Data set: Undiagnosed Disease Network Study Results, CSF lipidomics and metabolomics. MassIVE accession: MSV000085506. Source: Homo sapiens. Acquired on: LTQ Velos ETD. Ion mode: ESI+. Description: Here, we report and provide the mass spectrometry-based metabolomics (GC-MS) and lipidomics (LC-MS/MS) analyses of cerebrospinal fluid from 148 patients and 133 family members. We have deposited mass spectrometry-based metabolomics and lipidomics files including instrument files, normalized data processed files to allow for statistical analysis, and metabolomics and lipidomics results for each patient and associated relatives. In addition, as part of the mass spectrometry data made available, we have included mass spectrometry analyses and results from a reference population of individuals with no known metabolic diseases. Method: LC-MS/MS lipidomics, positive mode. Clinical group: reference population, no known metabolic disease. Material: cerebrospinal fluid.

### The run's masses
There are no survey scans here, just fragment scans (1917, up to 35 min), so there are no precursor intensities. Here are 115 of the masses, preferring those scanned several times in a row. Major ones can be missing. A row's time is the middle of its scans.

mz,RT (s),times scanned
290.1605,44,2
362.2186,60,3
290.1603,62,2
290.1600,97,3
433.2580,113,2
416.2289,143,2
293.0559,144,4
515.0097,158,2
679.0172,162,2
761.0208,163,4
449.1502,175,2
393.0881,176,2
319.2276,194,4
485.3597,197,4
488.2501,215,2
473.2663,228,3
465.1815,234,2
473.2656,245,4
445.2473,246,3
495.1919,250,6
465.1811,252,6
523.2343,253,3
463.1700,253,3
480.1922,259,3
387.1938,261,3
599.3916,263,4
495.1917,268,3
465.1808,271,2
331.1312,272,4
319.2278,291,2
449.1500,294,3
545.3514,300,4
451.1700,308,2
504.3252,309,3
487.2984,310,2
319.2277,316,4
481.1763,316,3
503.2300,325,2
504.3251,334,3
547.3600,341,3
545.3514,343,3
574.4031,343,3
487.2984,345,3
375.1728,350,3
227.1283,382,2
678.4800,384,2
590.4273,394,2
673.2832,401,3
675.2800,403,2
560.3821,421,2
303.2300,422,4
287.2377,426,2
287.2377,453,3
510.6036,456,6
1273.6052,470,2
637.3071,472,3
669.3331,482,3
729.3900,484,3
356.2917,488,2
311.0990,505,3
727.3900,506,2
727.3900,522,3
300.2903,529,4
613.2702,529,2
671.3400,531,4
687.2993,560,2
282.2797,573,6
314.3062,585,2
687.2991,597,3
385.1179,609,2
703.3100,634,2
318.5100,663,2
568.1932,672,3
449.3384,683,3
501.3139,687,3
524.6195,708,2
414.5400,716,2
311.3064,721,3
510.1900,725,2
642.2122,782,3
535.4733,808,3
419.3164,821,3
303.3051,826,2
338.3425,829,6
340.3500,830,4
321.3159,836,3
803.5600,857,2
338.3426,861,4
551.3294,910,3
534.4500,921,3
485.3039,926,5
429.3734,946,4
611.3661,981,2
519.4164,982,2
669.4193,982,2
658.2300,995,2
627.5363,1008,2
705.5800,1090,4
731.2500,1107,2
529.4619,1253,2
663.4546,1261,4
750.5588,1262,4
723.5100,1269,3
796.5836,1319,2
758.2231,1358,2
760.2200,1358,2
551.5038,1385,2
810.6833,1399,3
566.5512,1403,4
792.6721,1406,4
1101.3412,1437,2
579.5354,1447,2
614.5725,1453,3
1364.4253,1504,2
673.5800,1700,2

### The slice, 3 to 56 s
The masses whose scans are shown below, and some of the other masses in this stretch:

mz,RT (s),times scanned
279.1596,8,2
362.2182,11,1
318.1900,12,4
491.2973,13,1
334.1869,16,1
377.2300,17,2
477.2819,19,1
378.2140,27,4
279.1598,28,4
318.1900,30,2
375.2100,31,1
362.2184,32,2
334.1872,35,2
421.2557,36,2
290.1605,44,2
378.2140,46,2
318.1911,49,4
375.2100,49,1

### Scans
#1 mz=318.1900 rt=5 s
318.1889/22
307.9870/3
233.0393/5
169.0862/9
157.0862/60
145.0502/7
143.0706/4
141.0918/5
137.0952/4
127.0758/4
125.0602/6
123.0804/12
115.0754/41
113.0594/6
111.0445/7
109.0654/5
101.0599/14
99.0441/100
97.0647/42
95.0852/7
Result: Likely formula C15H24O6 ([M+NH4]+, ion C15H28NO6+). (p = 0.93).
Fragment ions: 318.1889 C15H28NO6+ precursor; 169.0862 C9H13O3+; 157.0862 C8H13O3+; 145.0502 C6H9O4+; 143.0706 C7H11O3+; 141.0918 C8H13O2+; 125.0602 C7H9O2+; 123.0804 C8H11O+; 115.0754 C6H11O2+; 113.0594 C6H9O2+; 111.0445 C6H7O2+; 109.0654 C7H9O+; 101.0599 C5H9O2+; 99.0441 C5H7O2+; 97.0647 C6H9O+; 95.0852 C7H11+

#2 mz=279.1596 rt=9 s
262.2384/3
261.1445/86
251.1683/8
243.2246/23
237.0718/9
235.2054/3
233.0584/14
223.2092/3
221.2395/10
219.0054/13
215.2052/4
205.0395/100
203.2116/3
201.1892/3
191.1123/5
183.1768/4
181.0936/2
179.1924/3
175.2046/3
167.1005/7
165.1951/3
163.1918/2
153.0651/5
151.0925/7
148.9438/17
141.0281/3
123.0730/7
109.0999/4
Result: Ion formula probably C16H23O4+. Some main peaks are unassigned, so the spectrum may be mixed.

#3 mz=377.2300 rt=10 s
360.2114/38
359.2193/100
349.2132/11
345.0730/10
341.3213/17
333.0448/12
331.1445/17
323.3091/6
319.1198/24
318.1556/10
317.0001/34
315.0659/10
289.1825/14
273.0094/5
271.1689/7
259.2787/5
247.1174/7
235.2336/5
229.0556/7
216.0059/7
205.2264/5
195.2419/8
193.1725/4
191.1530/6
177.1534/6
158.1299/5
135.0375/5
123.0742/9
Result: Ion formula probably C20H34NaO5+.

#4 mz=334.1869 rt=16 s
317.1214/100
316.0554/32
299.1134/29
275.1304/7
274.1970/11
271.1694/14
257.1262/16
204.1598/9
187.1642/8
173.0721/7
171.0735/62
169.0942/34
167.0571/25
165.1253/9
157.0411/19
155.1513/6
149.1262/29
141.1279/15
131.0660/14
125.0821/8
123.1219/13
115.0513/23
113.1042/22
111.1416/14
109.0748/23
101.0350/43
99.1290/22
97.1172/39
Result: By mass alone: 141.1279 C9H17O+, 125.0821 C5H9N4+, 101.0350 C3H5N2O2+.

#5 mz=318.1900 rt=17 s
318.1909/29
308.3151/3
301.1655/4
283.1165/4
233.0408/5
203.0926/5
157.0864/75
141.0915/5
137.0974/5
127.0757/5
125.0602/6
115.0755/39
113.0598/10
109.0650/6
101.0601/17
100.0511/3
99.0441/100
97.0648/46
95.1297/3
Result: Likely formula C15H24O6 ([M+NH4]+, ion C15H28NO6+). (p = 0.92).
Fragment ions: 318.1909 C15H28NO6+ precursor; 301.1655 C15H25O6+ (loss of NH3); 203.0926 C9H15O5+; 157.0864 C8H13O3+; 141.0915 C8H13O2+; 127.0757 C7H11O2+; 125.0602 C7H9O2+; 115.0755 C6H11O2+; 113.0598 C6H9O2+; 109.0650 C7H9O+; 101.0601 C5H9O2+; 99.0441 C5H7O2+; 97.0648 C6H9O+

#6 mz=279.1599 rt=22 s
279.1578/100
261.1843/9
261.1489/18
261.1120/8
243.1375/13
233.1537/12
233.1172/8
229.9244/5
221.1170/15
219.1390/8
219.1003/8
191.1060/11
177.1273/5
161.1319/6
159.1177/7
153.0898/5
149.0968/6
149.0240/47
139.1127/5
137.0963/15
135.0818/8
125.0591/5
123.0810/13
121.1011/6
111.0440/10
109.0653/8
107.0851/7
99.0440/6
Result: Ion formula C16H23O4+; adduct and structure open. (p = 1.00).
Fragment ions: 279.1578 C16H23O4+ precursor; 261.1489 C16H21O3+ (loss of H2O); 243.1375 C16H19O2+ (loss of 2 H2O); 233.1537 C15H21O2+ (loss of CH2O2); 233.1172 C14H17O3+ (loss of C2H6O); 221.1170 C13H17O3+ (loss of C3H6O); 219.1390 C14H19O2+ (loss of C2H4O2); 191.1060 C12H15O2+ (loss of C4H8O2); 177.1273 C12H17O+; 161.1319 C12H17+; 159.1177 C12H15+; 149.0968 C10H13O+; 149.0240 C8H5O3+; 139.1127 C9H15O+; 137.0963 C9H13O+; 125.0591 C7H9O2+; 123.0810 C8H11O+; 121.1011 C9H13+; 111.0440 C6H7O2+; 109.0653 C7H9O+; 107.0851 C8H11+; 99.0440 C5H7O2+

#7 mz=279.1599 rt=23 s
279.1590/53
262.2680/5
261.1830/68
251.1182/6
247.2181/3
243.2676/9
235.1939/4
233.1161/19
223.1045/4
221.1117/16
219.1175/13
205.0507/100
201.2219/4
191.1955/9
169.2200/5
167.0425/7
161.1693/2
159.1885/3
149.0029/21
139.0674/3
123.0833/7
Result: Ion formula C16H23O4+; adduct and structure open. A better scan would help confirm this. Some main peaks are unassigned, so the spectrum may be mixed.

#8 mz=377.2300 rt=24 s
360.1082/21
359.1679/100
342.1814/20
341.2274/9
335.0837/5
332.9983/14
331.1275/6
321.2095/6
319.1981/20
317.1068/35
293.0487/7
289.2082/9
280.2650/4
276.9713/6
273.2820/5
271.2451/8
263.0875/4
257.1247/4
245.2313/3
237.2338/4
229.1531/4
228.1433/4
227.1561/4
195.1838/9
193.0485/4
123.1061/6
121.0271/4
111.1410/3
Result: Ion formula probably C20H34NaO5+. A better scan would help confirm this. Some main peaks are unassigned, so the spectrum may be mixed.

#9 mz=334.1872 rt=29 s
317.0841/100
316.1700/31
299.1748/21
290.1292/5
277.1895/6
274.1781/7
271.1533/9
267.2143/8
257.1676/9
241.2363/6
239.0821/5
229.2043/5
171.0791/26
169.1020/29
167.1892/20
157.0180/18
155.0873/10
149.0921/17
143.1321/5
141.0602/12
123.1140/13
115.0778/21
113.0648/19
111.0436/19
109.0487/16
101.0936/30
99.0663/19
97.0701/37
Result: By mass alone: 149.0921 C5H13N2O3+, 99.0663 C3H7N4+.

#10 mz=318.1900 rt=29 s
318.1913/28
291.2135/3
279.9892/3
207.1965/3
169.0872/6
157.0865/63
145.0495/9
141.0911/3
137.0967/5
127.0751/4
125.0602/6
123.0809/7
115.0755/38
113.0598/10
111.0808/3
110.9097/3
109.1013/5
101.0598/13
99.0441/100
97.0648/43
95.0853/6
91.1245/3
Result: Likely formula C15H24O6 ([M+NH4]+, ion C15H28NO6+). (p = 0.87).
Fragment ions: 318.1913 C15H28NO6+ precursor; 169.0872 C9H13O3+; 157.0865 C8H13O3+; 145.0495 C6H9O4+; 137.0967 C9H13O+; 125.0602 C7H9O2+; 123.0809 C8H11O+; 115.0755 C6H11O2+; 113.0598 C6H9O2+; 109.1013 C8H13+; 101.0598 C5H9O2+; 99.0441 C5H7O2+; 97.0648 C6H9O+; 95.0853 C7H11+
Structure candidates for C15H24O6 [M+NH4]+, most likely first: 0.11 CC=COC1C(C2COC(C)(C)O2)OC2OC(C)(C)OC21; 0.89 not listed

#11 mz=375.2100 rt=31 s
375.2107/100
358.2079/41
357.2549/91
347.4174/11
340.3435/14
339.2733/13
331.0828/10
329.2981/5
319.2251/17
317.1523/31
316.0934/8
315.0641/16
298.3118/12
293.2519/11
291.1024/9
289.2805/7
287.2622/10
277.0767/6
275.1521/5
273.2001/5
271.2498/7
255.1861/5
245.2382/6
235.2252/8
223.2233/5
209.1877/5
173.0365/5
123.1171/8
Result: By mass alone: 123.1171 C9H15+.

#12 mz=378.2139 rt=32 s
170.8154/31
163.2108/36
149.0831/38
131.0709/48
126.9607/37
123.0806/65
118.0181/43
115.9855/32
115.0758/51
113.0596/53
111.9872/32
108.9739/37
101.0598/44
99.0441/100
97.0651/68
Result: Ion formula probably C17H32NO8+. A better scan would help confirm this. (p = 0.63).
Fragment ions: 131.0709 C6H11O3+; 123.0806 C8H11O+; 115.0758 C6H11O2+; 113.0596 C6H9O2+; 101.0598 C5H9O2+; 99.0441 C5H7O2+; 97.0651 C6H9O+

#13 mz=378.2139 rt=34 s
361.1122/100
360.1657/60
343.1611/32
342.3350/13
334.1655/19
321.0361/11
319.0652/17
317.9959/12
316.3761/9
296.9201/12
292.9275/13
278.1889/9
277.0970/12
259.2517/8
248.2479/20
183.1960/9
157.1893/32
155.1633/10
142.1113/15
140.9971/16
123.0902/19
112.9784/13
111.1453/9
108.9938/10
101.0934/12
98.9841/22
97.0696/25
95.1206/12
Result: Ion formula probably C17H32NO8+. A better scan would help confirm this.

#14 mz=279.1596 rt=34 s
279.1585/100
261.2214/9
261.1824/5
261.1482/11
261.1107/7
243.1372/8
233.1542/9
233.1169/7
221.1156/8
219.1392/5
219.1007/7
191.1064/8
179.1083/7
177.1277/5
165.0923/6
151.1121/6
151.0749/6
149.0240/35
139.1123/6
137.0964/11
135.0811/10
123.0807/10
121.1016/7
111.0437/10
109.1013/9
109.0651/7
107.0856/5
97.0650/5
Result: Ion formula C16H23O4+; adduct and structure open. (p = 1.00).
Fragment ions: 279.1585 C16H23O4+ precursor; 261.1482 C16H21O3+ (loss of H2O); 233.1542 C15H21O2+ (loss of CH2O2); 233.1169 C14H17O3+ (loss of C2H6O); 219.1392 C14H19O2+ (loss of C2H4O2); 191.1064 C12H15O2+ (loss of C4H8O2); 177.1277 C12H17O+; 151.1121 C10H15O+; 151.0749 C9H11O2+; 149.0240 C8H5O3+; 139.1123 C9H15O+; 137.0964 C9H13O+; 135.0811 C9H11O+; 123.0807 C8H11O+; 121.1016 C9H13+; 111.0437 C6H7O2+; 109.1013 C8H13+; 109.0651 C7H9O+; 107.0856 C8H11+; 97.0650 C6H9O+

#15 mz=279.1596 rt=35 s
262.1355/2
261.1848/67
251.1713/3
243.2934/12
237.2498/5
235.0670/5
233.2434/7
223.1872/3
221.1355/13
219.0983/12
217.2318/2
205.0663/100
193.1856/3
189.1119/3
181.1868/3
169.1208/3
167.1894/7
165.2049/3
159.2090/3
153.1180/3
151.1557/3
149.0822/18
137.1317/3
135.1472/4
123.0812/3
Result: Ion formula C16H23O4+; adduct and structure open. A better scan would help confirm this. Some main peaks are unassigned, so the spectrum may be mixed.

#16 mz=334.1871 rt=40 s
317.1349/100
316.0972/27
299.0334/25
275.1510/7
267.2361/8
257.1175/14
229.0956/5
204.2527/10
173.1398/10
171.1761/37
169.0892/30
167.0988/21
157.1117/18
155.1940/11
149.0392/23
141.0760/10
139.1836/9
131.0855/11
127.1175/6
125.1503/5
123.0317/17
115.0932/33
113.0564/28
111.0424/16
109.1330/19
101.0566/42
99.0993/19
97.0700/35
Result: By mass alone: 173.1398 C7H17N4O+, 131.0855 C10H11+.

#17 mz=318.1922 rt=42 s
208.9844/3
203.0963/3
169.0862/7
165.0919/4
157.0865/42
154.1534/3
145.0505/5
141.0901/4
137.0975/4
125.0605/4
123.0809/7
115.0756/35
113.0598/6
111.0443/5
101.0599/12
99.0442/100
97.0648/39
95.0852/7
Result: Likely formula C15H24O6 ([M+NH4]+, ion C15H28NO6+). (p = 0.93).
Fragment ions: 169.0862 C9H13O3+; 157.0865 C8H13O3+; 145.0505 C6H9O4+; 125.0605 C7H9O2+; 123.0809 C8H11O+; 115.0756 C6H11O2+; 113.0598 C6H9O2+; 111.0443 C6H7O2+; 101.0599 C5H9O2+; 99.0442 C5H7O2+; 97.0648 C6H9O+; 95.0852 C7H11+

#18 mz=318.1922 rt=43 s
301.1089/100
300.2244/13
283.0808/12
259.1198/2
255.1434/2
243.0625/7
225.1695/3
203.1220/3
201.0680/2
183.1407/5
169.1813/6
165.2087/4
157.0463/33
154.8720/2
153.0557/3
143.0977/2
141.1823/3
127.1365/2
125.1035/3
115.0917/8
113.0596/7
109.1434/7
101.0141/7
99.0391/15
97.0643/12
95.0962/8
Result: Ion formula C15H28NO6+; adduct and structure open. A better scan would help confirm this. Some main peaks are unassigned, so the spectrum may be mixed.

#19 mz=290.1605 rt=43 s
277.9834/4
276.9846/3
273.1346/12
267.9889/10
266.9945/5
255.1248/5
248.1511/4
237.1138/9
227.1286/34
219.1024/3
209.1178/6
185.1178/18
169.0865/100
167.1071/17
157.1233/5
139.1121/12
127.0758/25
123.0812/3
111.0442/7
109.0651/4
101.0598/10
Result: Ion formula C13H24NO6+; adduct and structure open. (p = 0.99).
Fragment ions: 273.1346 C13H21O6+ (loss of NH3); 227.1286 C12H19O4+ (loss of CH5NO2); 209.1178 C12H17O3+; 185.1178 C10H17O3+; 169.0865 C9H13O3+; 167.1071 C10H15O2+; 157.1233 C9H17O2+; 139.1121 C9H15O+; 127.0758 C7H11O2+; 111.0442 C6H7O2+; 109.0651 C7H9O+; 101.0598 C5H9O2+

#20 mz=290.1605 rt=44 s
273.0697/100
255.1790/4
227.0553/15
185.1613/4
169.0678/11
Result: Ion formula C13H24NO6+; adduct and structure open. A better scan would help confirm this. Some main peaks are unassigned, so the spectrum may be mixed.

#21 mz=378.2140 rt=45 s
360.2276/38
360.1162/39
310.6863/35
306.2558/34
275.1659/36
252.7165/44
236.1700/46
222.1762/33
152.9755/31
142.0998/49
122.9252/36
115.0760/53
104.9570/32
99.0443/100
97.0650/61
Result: Ion formula probably C17H32NO8+. A better scan would help confirm this.

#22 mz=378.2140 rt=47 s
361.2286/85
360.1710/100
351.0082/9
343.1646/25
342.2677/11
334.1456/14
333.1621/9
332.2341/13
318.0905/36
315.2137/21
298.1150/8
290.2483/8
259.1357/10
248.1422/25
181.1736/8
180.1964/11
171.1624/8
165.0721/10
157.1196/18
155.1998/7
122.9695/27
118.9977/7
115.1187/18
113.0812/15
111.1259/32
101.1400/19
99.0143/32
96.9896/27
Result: Ion formula probably C17H32NO8+. A better scan would help confirm this. Some main peaks are unassigned, so the spectrum may be mixed.

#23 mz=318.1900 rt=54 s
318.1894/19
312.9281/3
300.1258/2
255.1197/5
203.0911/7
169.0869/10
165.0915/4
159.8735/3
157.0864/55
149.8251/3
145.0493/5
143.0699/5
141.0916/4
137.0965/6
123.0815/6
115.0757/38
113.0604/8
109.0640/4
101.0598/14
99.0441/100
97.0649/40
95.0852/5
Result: Likely formula C15H24O6 ([M+NH4]+, ion C15H28NO6+). (p = 0.93).
Fragment ions: 318.1894 C15H28NO6+ precursor; 203.0911 C9H15O5+; 169.0869 C9H13O3+; 157.0864 C8H13O3+; 145.0493 C6H9O4+; 143.0699 C7H11O3+; 141.0916 C8H13O2+; 137.0965 C9H13O+; 123.0815 C8H11O+; 115.0757 C6H11O2+; 113.0604 C6H9O2+; 101.0598 C5H9O2+; 99.0441 C5H7O2+; 97.0649 C6H9O+; 95.0852 C7H11+

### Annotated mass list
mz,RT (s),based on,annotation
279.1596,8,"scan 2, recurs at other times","tentatively C16H23O4+ (the spectrum may be mixed) (perhaps background, or a peak's tail)"
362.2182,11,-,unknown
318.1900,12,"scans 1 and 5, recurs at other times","probably C15H24O6 [M+NH4]+ (perhaps background, or a peak's tail)"
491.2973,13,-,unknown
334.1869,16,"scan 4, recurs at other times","unknown (perhaps background, or a peak's tail)"
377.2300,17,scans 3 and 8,tentatively C20H34NaO5+
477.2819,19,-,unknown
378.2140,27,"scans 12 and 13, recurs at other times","tentatively C17H32NO8+ (perhaps background, or a peak's tail)"
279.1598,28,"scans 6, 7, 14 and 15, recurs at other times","C16H23O4+ (perhaps background, or a peak's tail)"
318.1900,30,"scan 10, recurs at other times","probably C15H24O6 [M+NH4]+ (perhaps background, or a peak's tail)"
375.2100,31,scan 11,unknown
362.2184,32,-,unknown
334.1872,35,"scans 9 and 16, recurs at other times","unknown (perhaps background, or a peak's tail)"
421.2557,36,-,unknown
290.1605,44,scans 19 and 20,C13H24NO6+
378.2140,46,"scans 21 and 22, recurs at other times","tentatively C17H32NO8+ (perhaps background, or a peak's tail)"
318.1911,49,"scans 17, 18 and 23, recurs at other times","probably C15H24O6 [M+NH4]+ (perhaps background, or a peak's tail)"
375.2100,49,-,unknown